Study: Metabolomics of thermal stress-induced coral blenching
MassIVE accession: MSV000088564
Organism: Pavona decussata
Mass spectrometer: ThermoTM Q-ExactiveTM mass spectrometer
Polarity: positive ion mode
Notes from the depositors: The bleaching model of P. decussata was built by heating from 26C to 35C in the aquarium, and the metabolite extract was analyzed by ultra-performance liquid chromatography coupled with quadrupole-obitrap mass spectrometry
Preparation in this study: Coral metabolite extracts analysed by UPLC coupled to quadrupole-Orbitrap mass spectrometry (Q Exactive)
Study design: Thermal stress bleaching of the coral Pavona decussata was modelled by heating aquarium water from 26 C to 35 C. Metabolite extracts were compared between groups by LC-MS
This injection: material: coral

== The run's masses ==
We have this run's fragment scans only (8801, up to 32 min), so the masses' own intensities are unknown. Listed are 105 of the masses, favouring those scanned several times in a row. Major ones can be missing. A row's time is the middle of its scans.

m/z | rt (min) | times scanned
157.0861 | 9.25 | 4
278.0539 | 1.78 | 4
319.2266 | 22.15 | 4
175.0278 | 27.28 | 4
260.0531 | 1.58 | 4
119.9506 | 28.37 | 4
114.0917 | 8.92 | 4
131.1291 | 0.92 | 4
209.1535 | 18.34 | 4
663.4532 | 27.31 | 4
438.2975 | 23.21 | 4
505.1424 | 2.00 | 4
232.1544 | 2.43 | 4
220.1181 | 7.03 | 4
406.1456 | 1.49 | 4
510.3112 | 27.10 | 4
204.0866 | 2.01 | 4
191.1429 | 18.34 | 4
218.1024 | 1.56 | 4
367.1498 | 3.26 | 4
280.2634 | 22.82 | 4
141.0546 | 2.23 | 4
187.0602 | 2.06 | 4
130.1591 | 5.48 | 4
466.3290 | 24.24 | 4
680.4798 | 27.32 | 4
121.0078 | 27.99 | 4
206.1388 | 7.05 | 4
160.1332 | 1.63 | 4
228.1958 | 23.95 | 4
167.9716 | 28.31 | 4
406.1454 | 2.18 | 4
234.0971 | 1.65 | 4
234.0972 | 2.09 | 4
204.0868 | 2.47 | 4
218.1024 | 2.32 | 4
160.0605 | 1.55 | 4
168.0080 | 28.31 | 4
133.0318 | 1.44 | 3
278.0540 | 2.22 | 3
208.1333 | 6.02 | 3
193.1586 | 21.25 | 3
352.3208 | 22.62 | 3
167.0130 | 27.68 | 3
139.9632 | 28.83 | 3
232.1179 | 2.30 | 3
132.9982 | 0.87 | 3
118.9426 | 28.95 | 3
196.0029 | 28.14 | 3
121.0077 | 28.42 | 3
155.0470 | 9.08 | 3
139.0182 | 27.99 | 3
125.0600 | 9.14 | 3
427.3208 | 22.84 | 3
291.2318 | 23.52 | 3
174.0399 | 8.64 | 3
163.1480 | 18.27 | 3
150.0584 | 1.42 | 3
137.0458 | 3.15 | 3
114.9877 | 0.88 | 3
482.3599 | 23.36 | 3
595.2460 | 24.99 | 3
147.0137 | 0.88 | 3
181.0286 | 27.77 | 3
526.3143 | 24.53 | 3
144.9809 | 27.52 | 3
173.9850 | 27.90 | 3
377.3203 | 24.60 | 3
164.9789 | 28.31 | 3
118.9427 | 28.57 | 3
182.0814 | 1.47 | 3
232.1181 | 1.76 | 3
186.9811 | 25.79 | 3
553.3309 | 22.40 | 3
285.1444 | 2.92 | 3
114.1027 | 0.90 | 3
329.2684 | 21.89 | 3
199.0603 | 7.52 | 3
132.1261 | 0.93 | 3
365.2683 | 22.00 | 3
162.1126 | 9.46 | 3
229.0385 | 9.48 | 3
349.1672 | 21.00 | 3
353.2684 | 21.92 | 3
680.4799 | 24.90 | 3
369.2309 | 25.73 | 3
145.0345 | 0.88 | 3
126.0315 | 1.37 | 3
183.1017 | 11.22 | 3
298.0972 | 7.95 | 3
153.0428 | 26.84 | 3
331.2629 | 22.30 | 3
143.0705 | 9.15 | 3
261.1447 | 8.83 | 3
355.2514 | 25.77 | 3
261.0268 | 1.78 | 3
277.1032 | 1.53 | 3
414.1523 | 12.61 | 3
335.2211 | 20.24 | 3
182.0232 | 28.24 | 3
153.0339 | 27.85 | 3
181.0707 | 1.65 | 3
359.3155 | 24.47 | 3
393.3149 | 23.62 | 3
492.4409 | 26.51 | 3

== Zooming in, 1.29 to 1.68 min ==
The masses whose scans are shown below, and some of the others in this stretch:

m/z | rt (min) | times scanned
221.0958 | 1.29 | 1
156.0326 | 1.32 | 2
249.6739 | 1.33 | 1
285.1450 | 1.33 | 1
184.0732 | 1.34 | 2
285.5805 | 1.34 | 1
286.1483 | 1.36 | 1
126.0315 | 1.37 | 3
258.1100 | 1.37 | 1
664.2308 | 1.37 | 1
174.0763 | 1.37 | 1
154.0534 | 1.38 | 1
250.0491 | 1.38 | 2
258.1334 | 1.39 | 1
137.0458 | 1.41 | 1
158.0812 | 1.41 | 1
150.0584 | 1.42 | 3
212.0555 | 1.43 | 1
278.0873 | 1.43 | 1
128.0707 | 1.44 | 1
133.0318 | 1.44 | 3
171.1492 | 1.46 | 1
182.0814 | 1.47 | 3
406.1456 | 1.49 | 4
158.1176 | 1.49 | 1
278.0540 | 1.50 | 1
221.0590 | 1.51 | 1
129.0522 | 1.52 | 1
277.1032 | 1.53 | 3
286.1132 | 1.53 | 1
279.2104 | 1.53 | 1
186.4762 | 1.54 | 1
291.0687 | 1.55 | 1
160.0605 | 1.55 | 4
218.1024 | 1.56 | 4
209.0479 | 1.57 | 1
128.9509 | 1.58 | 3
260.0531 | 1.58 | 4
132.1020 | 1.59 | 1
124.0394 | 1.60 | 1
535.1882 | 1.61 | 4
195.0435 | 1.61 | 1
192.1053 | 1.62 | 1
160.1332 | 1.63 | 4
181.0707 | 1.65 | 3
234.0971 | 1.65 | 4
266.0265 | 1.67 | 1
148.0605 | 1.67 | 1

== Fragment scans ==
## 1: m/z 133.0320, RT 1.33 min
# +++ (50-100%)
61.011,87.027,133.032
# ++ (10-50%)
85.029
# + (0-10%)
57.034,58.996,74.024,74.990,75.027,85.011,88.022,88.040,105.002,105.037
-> C5H9O2S+; most likely C5H8O2S as [M+H]+. No structure assigned. Estimated probability 0.92.
Chance of each structure for C5H8O2S [M+H]+:
- 3-methylsulfanyloxolan-2-one, CSC1CCOC1=O (42%)
- other (58%)
Annotated peaks:
- 133.032 C5H9O2S+ (precursor)
- 105.037 C4H9OS+ (CO lost)
- 87.027 C4H7S+ (CH2O2 lost)
- 85.029 C4H5O2+ (CH4S lost)
- 85.011 C4H5S+ (CH4O2 lost)
- 75.027 C3H7S+ (C2H2O2 lost)
- 74.990 C2H3OS+ (C3H6O lost)
- 61.011 C2H5S+ (C3H4O2 lost)
- 58.996 C2H3S+ (C3H6O2 lost)
- 57.034 C3H5O+ (C2H4OS lost)

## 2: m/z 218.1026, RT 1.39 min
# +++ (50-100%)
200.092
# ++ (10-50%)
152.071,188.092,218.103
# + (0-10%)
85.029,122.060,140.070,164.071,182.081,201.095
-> C9H16NO5+; most likely C9H15NO5 as [M+H]+. No structure assigned. Estimated probability 0.72.
Chance of each structure for C9H15NO5 [M+H]+:
- COC1=C(NCO)CC(O)(CO)CC1=O (in silico) (20%)
- O=C1CCC2(CO)C(O)C(O)C(O)CN12 (5%)
- other (75%)
Annotated peaks:
- 218.103 C9H16NO5+ (precursor)
- 200.092 C9H14NO4+ (H2O lost)
- 188.092 C8H14NO4+ (CH2O lost)
- 182.081 C9H12NO3+ (2 H2O lost)
- 164.071 C9H10NO2+ (3 H2O lost)
- 152.071 C8H10NO2+
- 140.070 C7H10NO2+ (C2H6O3 lost)
- 122.060 C7H8NO+
- 85.029 C4H5O2+

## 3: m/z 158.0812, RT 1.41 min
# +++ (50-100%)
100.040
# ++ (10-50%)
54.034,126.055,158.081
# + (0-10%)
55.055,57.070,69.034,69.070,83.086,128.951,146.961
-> Ion formula C7H12NO3+; adduct and structure open. Estimated probability 0.99.
Chance of each structure for C7H11NO3 [M+H]+:
- COCCOC(=O)CCC#N (in silico) (7%)
- 1-(1-methoxyethyl)pyrrole-2,5-diol, COC(C)n1c(O)ccc1O (3%)
- other (90%)
Annotated peaks:
- 158.081 C7H12NO3+ (precursor)
- 126.055 C6H8NO2+ (CH4O lost)
- 100.040 C4H6NO2+ (C3H6O lost)
- 83.086 C6H11+ (CHNO3 lost)
- 69.070 C5H9+ (C2H3NO3 lost)
- 69.034 C4H5O+ (C3H7NO2 lost)
- 57.070 C4H9+
- 55.055 C4H7+
- 54.034 C3H4N+

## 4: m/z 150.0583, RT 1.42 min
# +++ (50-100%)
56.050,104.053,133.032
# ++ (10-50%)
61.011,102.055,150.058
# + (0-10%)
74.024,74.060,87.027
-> Neutral formula C5H11NO2S ([M+H]+); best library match Methionine, SMILES CSCCC(N)C(=O)O. Belongs to Organic acids and derivatives / Carboxylic acids and derivatives.
Annotated peaks:
- 150.058 C5H12NO2S+ (precursor)
- 133.032 C5H9O2S+ (NH3 lost)
- 104.053 C4H10NS+ (CH2O2 lost)
- 102.055 C4H8NO2+ (CH4S lost)
- 87.027 C4H7S+ (CH5NO2 lost)
- 74.060 C3H8NO+ (C2H4OS lost)
- 74.024 C2H4NO2+ (C3H8S lost)
- 61.011 C2H5S+ (C3H7NO2 lost)
- 56.050 C3H6N+ (C2H6O2S lost)

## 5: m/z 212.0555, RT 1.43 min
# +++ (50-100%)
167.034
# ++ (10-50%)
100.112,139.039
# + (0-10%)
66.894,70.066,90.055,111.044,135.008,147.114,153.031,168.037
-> Ion formula C9H10NO5+; adduct and structure open. Estimated probability 1.00.
Annotated peaks:
- 167.034 C8H7O4+ (CH3NO lost)
- 139.039 C7H7O3+ (C2H3NO2 lost)
- 111.044 C6H7O2+

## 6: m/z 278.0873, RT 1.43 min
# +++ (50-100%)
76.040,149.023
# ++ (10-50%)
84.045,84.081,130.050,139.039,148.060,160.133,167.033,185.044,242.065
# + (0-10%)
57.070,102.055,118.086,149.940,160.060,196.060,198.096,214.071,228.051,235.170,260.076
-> C10H16NO8+; most likely C10H15NO8 as [M+H]+. No structure assigned. Estimated probability 0.94. Likely class: Carboxylic acids and derivatives.
Annotated peaks:
- 260.076 C10H14NO7+ (H2O lost)
- 228.051 C9H10NO6+
- 214.071 C9H12NO5+ (CH2O2 + H2O lost)
- 196.060 C9H10NO4+
- 185.044 C8H9O5+ (C2H7NO3 lost)
- 167.033 C8H7O4+
- 160.060 C6H10NO4+
- 149.023 C8H5O3+
- 148.060 C5H10NO4+
- 139.039 C7H7O3+
- 130.050 C5H8NO3+
- 118.086 C5H12NO2+
- 102.055 C4H8NO2+
- 84.081 C5H10N+
- 84.045 C4H6NO+
- 76.040 C2H6NO2+
- 57.070 C4H9+

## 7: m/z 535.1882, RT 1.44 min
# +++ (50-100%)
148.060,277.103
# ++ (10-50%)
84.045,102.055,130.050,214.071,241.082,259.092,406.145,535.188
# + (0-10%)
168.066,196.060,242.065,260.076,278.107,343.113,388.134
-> C20H31N4O13+; most likely C20H30N4O13 as [M+H]+. No structure assigned. Estimated probability 1.00. Likely class: Carboxylic acids and derivatives.
Chance of each structure for C20H30N4O13 [M+H]+:
- NC(CCC(=O)NC(CCC(=O)NC(CCC(=O)NC(CCC(=O)O)C(=O)O)C(=O)O)C(=O)O)C(=O)O (in silico) (15%)
- NC(CCC(=O)NC(CCC(=O)NC(CCC(=O)O)C(=O)NC(CCC(=O)O)C(=O)O)C(=O)O)C(=O)O (14%)
- NC(CCC(=O)NC(CCC(=O)O)C(=O)NC(CCC(=O)NC(CCC(=O)O)C(=O)O)C(=O)O)C(=O)O (10%)
- other (61%)
Annotated peaks:
- 535.188 C20H31N4O13+ (precursor)
- 406.145 C15H24N3O10+
- 343.113 C14H19N2O8+
- 277.103 C10H17N2O7+
- 260.076 C10H14NO7+
- 259.092 C10H15N2O6+
- 241.082 C10H13N2O5+
- 214.071 C9H12NO5+
- 196.060 C9H10NO4+
- 168.066 C8H10NO3+
- 148.060 C5H10NO4+
- 130.050 C5H8NO3+
- 102.055 C4H8NO2+
- 84.045 C4H6NO+

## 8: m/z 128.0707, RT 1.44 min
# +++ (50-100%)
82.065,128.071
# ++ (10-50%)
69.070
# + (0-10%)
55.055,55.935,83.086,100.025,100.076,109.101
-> Ion formula C6H10NO2+; adduct and structure open. Estimated probability 0.99. Likely class: Carboxylic acids and derivatives.
Chance of each structure for C6H9NO2 [M+H]+:
- 2,3,4,5-tetrahydropyridine-2-carboxylic acid, O=C(O)C1CCCC=N1 (14%)
- 4-methyl-2,3-dihydro-1H-pyrrole-2-carboxylic acid, CC1=CNC(C(=O)O)C1 (13%)
- other (73%)
Annotated peaks:
- 128.071 C6H10NO2+ (precursor)
- 100.076 C5H10NO+ (CO lost)
- 82.065 C5H8N+ (CH2O2 lost)
- 69.070 C5H9+ (CHNO2 lost)
- 55.055 C4H7+ (C2H3NO2 lost)

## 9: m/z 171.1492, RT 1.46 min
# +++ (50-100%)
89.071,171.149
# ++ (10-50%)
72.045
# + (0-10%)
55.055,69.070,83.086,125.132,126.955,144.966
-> C9H19N2O+; most likely C9H18N2O as [M+H]+. No structure assigned. Estimated probability 0.92.
Chance of each structure for C9H18N2O [M+H]+:
- 3-Cyclohexyl-1,1-dimethylurea, CN(C)C(=O)NC1CCCCC1 (49%)
- other (51%)
Annotated peaks:
- 171.149 C9H19N2O+ (precursor)
- 89.071 C3H9N2O+ (C6H10 lost)
- 83.086 C6H11+ (C3H8N2O lost)
- 72.045 C3H6NO+ (C6H13N lost)
- 69.070 C5H9+
- 55.055 C4H7+

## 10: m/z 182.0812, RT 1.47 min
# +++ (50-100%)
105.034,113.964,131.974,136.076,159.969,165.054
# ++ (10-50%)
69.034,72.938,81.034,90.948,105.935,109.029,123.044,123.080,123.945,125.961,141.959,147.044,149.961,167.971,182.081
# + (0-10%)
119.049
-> C9H12NO3+; most likely C9H11NO3 as [M+H]+. No structure assigned. Estimated probability 0.90.
Chance of each structure for C9H11NO3 [M+H]+:
- Tyrosine, NC(Cc1ccc(O)cc1)C(=O)O (26%)
- 3-Hydroxyphenylalanine, NC(Cc1cccc(O)c1)C(=O)O (4%)
- o-Tyrosine, NC(Cc1ccccc1O)C(=O)O (3%)
- other (67%)
Annotated peaks:
- 182.081 C9H12NO3+ (precursor)
- 165.054 C9H9O3+ (NH3 lost)
- 147.044 C9H7O2+ (H2O + NH3 lost)
- 136.076 C8H10NO+ (CH2O2 lost)
- 123.080 C8H11O+ (CHNO2 lost)
- 123.044 C7H7O2+ (C2H5NO lost)
- 119.049 C8H7O+ (CH5NO2 lost)
- 109.029 C6H5O2+ (C3H7NO lost)
- 105.034 C7H5O+ (C2H7NO2 lost)
- 81.034 C5H5O+
- 69.034 C4H5O+

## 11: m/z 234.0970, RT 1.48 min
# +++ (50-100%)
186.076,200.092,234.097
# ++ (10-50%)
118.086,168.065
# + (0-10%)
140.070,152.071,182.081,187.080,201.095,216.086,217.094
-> C9H16NO6+; most likely C9H15NO6 as [M+H]+. No structure assigned. Estimated probability 0.76.
Annotated peaks:
- 234.097 C9H16NO6+ (precursor)
- 216.086 C9H14NO5+ (H2O lost)
- 186.076 C8H12NO4+ (CH4O2 lost)
- 168.065 C8H10NO3+
- 152.071 C8H10NO2+
- 140.070 C7H10NO2+ (C2H6O4 lost)
- 118.086 C5H12NO2+

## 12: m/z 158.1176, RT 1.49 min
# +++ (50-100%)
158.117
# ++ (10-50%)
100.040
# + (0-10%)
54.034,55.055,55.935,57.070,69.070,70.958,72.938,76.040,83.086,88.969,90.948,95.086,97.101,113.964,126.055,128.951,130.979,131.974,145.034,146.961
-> Best ion formula, uncertain: C8H16NO2+.

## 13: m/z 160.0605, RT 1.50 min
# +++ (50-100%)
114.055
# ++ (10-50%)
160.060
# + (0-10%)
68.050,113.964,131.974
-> Ion formula C6H10NO4+; adduct and structure open. Estimated probability 1.00. Likely class: Carboxylic acids and derivatives. May be an in-source fragment.
Annotated peaks:
- 160.060 C6H10NO4+ (precursor)
- 114.055 C5H8NO2+ (CH2O2 lost)
- 68.050 C4H6N+ (C2H4O4 lost)

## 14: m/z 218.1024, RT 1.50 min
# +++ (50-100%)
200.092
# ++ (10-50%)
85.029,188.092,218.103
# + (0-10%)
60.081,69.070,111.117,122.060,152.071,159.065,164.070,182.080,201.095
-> C9H16NO5+; most likely C9H15NO5 as [M+H]+. No structure assigned. Estimated probability 0.70.
Chance of each structure for C9H15NO5 [M+H]+:
- COC1=C(NCO)CC(O)(CO)CC1=O (in silico) (20%)
- O=C1CCC2(CO)C(O)C(O)C(O)CN12 (5%)
- other (75%)
Annotated peaks:
- 218.103 C9H16NO5+ (precursor)
- 200.092 C9H14NO4+ (H2O lost)
- 188.092 C8H14NO4+ (CH2O lost)
- 164.070 C9H10NO2+ (3 H2O lost)
- 159.065 C7H11O4+ (C2H5NO lost)
- 152.071 C8H10NO2+
- 122.060 C7H8NO+
- 111.117 C8H15+
- 85.029 C4H5O2+
- 69.070 C5H9+
- 60.081 C3H10N+

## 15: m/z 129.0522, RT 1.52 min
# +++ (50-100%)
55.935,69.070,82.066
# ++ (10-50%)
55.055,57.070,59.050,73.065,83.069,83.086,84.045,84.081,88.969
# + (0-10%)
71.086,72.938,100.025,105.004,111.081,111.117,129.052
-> Small ions: 84.045 C4H6NO+, 73.065 C4H9O+, 59.050 C3H7O+, 57.070 C4H9+.

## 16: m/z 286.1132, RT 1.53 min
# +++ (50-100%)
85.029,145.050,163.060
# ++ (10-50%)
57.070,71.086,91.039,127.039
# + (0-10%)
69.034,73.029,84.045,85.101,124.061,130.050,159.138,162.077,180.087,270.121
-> C9H20NO9+; most likely C9H16O9 as [M+NH4]+. No structure assigned. Estimated probability 0.94.
Annotated peaks:
- 180.087 C6H14NO5+
- 163.060 C6H11O5+
- 162.077 C6H12NO4+
- 145.050 C6H9O4+
- 127.039 C6H7O3+
- 91.039 C3H7O3+
- 85.101 C6H13+
- 85.029 C4H5O2+
- 73.029 C3H5O2+
- 71.086 C5H11+
- 69.034 C4H5O+
- 57.070 C4H9+

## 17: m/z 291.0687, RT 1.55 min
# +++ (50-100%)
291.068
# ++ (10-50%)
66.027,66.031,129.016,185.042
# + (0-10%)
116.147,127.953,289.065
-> Elutes with scan 16, and the two masses fit one molecule, C9H16O9, as [M+NH4]+ there and [M+Na]+ here. The ion is then C9H16NaO9+.
Chance of each structure for C9H16O9 [M+Na]+:
- 2-(beta-mannosyl)-glyceric acid, O=C(O)C(CO)OC1OC(CO)C(O)C(O)C1O (43%)
- beta-mannosylglycerate, O=C(OC1OC(CO)C(O)C(O)C1O)C(O)CO (10%)
- O=C(O)OCCOC1OC(CO)C(O)C(O)C1O (4%)
- other (43%)
Annotated peaks:
- 185.042 C6H10NaO5+
- 129.016 C3H6NaO4+

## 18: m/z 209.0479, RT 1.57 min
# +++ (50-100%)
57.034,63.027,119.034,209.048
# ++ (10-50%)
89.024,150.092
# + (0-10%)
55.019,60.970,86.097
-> Best ion formula, uncertain: C7H13O5S+. Estimated probability 0.85.
Chance of each structure for C7H13O5S [M]+:
- C[S+](C)CC(C(=O)O)C(O)C(=O)O (in silico) (9%)
- C[S+](C)CC(O)C(O)C(=O)C(=O)O (in silico) (7%)
- other (84%)
Annotated peaks:
- 209.048 C7H13O5S+ (precursor)
- 119.034 C4H7O4+ (C3H6OS lost)
- 89.024 C3H5O3+
- 63.027 C2H7S+
- 57.034 C3H5O+
- 55.019 C3H3O+

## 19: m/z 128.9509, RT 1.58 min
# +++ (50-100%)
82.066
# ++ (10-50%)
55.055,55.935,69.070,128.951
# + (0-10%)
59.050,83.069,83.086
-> Unassigned.

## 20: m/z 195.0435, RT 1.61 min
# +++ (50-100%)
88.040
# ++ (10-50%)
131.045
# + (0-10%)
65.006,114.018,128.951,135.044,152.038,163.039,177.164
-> C5H11N2O4S+; most likely C5H10N2O4S as [M+H]+. No structure assigned. Estimated probability 0.99. Likely class: Carboxylic acids and derivatives.
Chance of each structure for C5H10N2O4S [M+H]+:
- C[S+]([O-])CC(NC(N)=O)C(=O)O (in silico) (23%)
- other (77%)
Annotated peaks:
- 152.038 C4H10NO3S+ (HNCO lost)
- 131.045 C4H7N2O3+ (CH4OS lost)
- 114.018 C4H4NO3+
- 88.040 C3H6NO2+
- 65.006 CH5OS+

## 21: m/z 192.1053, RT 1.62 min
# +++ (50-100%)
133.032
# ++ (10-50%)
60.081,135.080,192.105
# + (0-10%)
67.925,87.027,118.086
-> Ion formula C8H18NO2S+; adduct and structure open. Estimated probability 0.97.
Chance of each structure for C8H18NO2S [M]+:
- [(1S)-1-carboxy-3-methylsulfanylpropyl]-trimethylazanium, CSCCC(C(=O)O)[N+](C)(C)C (48%)
- other (52%)
Annotated peaks:
- 192.105 C8H18NO2S+ (precursor)
- 133.032 C5H9O2S+ (C3H9N lost)
- 118.086 C5H12NO2+ (C3H6S lost)
- 87.027 C4H7S+
- 60.081 C3H10N+

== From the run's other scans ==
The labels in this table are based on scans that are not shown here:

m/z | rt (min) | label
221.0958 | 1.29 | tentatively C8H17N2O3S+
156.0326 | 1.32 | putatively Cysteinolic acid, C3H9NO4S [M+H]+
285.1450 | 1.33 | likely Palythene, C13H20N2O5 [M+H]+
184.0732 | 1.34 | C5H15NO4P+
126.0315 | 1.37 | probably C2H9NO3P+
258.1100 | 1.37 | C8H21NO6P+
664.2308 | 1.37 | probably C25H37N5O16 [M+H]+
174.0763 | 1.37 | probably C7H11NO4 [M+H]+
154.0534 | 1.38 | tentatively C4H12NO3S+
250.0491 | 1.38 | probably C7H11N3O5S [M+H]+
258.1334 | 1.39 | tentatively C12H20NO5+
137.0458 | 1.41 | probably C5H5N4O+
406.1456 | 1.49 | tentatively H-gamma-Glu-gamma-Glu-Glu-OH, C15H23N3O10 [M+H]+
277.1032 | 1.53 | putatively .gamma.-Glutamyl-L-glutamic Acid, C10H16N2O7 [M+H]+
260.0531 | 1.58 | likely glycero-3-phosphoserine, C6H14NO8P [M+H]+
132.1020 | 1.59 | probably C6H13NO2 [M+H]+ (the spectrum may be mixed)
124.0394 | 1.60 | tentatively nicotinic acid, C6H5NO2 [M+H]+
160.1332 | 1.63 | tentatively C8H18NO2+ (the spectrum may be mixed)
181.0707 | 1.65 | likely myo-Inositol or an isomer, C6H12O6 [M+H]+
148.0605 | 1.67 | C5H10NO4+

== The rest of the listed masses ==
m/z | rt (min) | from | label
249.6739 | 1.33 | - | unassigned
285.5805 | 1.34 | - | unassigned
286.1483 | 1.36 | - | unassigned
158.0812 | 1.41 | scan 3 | C7H12NO3+
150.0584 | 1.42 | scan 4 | putatively Methionine, C5H11NO2S [M+H]+
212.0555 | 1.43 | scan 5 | C9H10NO5+
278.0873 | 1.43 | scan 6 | probably C10H15NO8 [M+H]+
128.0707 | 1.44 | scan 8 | C6H10NO2+
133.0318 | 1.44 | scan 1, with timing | probably [M+H-NH3]+ of the molecule that gives 150.0584 (putatively Methionine)
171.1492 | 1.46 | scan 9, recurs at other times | probably C9H18N2O [M+H]+ (perhaps background, or a peak's tail)
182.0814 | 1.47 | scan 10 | probably C9H11NO3 [M+H]+
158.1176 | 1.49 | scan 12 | tentatively C8H16NO2+
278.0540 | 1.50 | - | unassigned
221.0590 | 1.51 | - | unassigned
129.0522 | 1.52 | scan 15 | unassigned
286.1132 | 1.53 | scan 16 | probably C9H16O9 [M+NH4]+
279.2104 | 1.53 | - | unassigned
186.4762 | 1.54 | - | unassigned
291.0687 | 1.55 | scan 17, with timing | probably [M+Na]+ of the molecule that gives 286.1132 (C9H16O9)
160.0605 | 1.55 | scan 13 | C6H10NO4+
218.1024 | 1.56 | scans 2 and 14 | probably C9H15NO5 [M+H]+
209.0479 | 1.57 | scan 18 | tentatively C7H13O5S+
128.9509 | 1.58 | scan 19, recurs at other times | unassigned (perhaps background, or a peak's tail)
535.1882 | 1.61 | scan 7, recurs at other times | probably C20H30N4O13 [M+H]+ (perhaps background, or a peak's tail)
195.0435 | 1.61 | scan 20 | probably C5H10N2O4S [M+H]+
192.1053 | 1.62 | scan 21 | C8H18NO2S+
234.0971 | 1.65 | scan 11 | probably C9H15NO6 [M+H]+
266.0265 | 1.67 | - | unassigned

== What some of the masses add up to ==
- At 1.42 min, 2 masses probably come from one molecule, putatively Methionine (C5H11NO2S): 150.0584 [M+H]+ and 133.0318 [M+H-NH3]+.
- At 1.53 min, 2 masses probably come from one molecule, C9H16O9: 286.1132 [M+NH4]+ and 291.0687 [M+Na]+.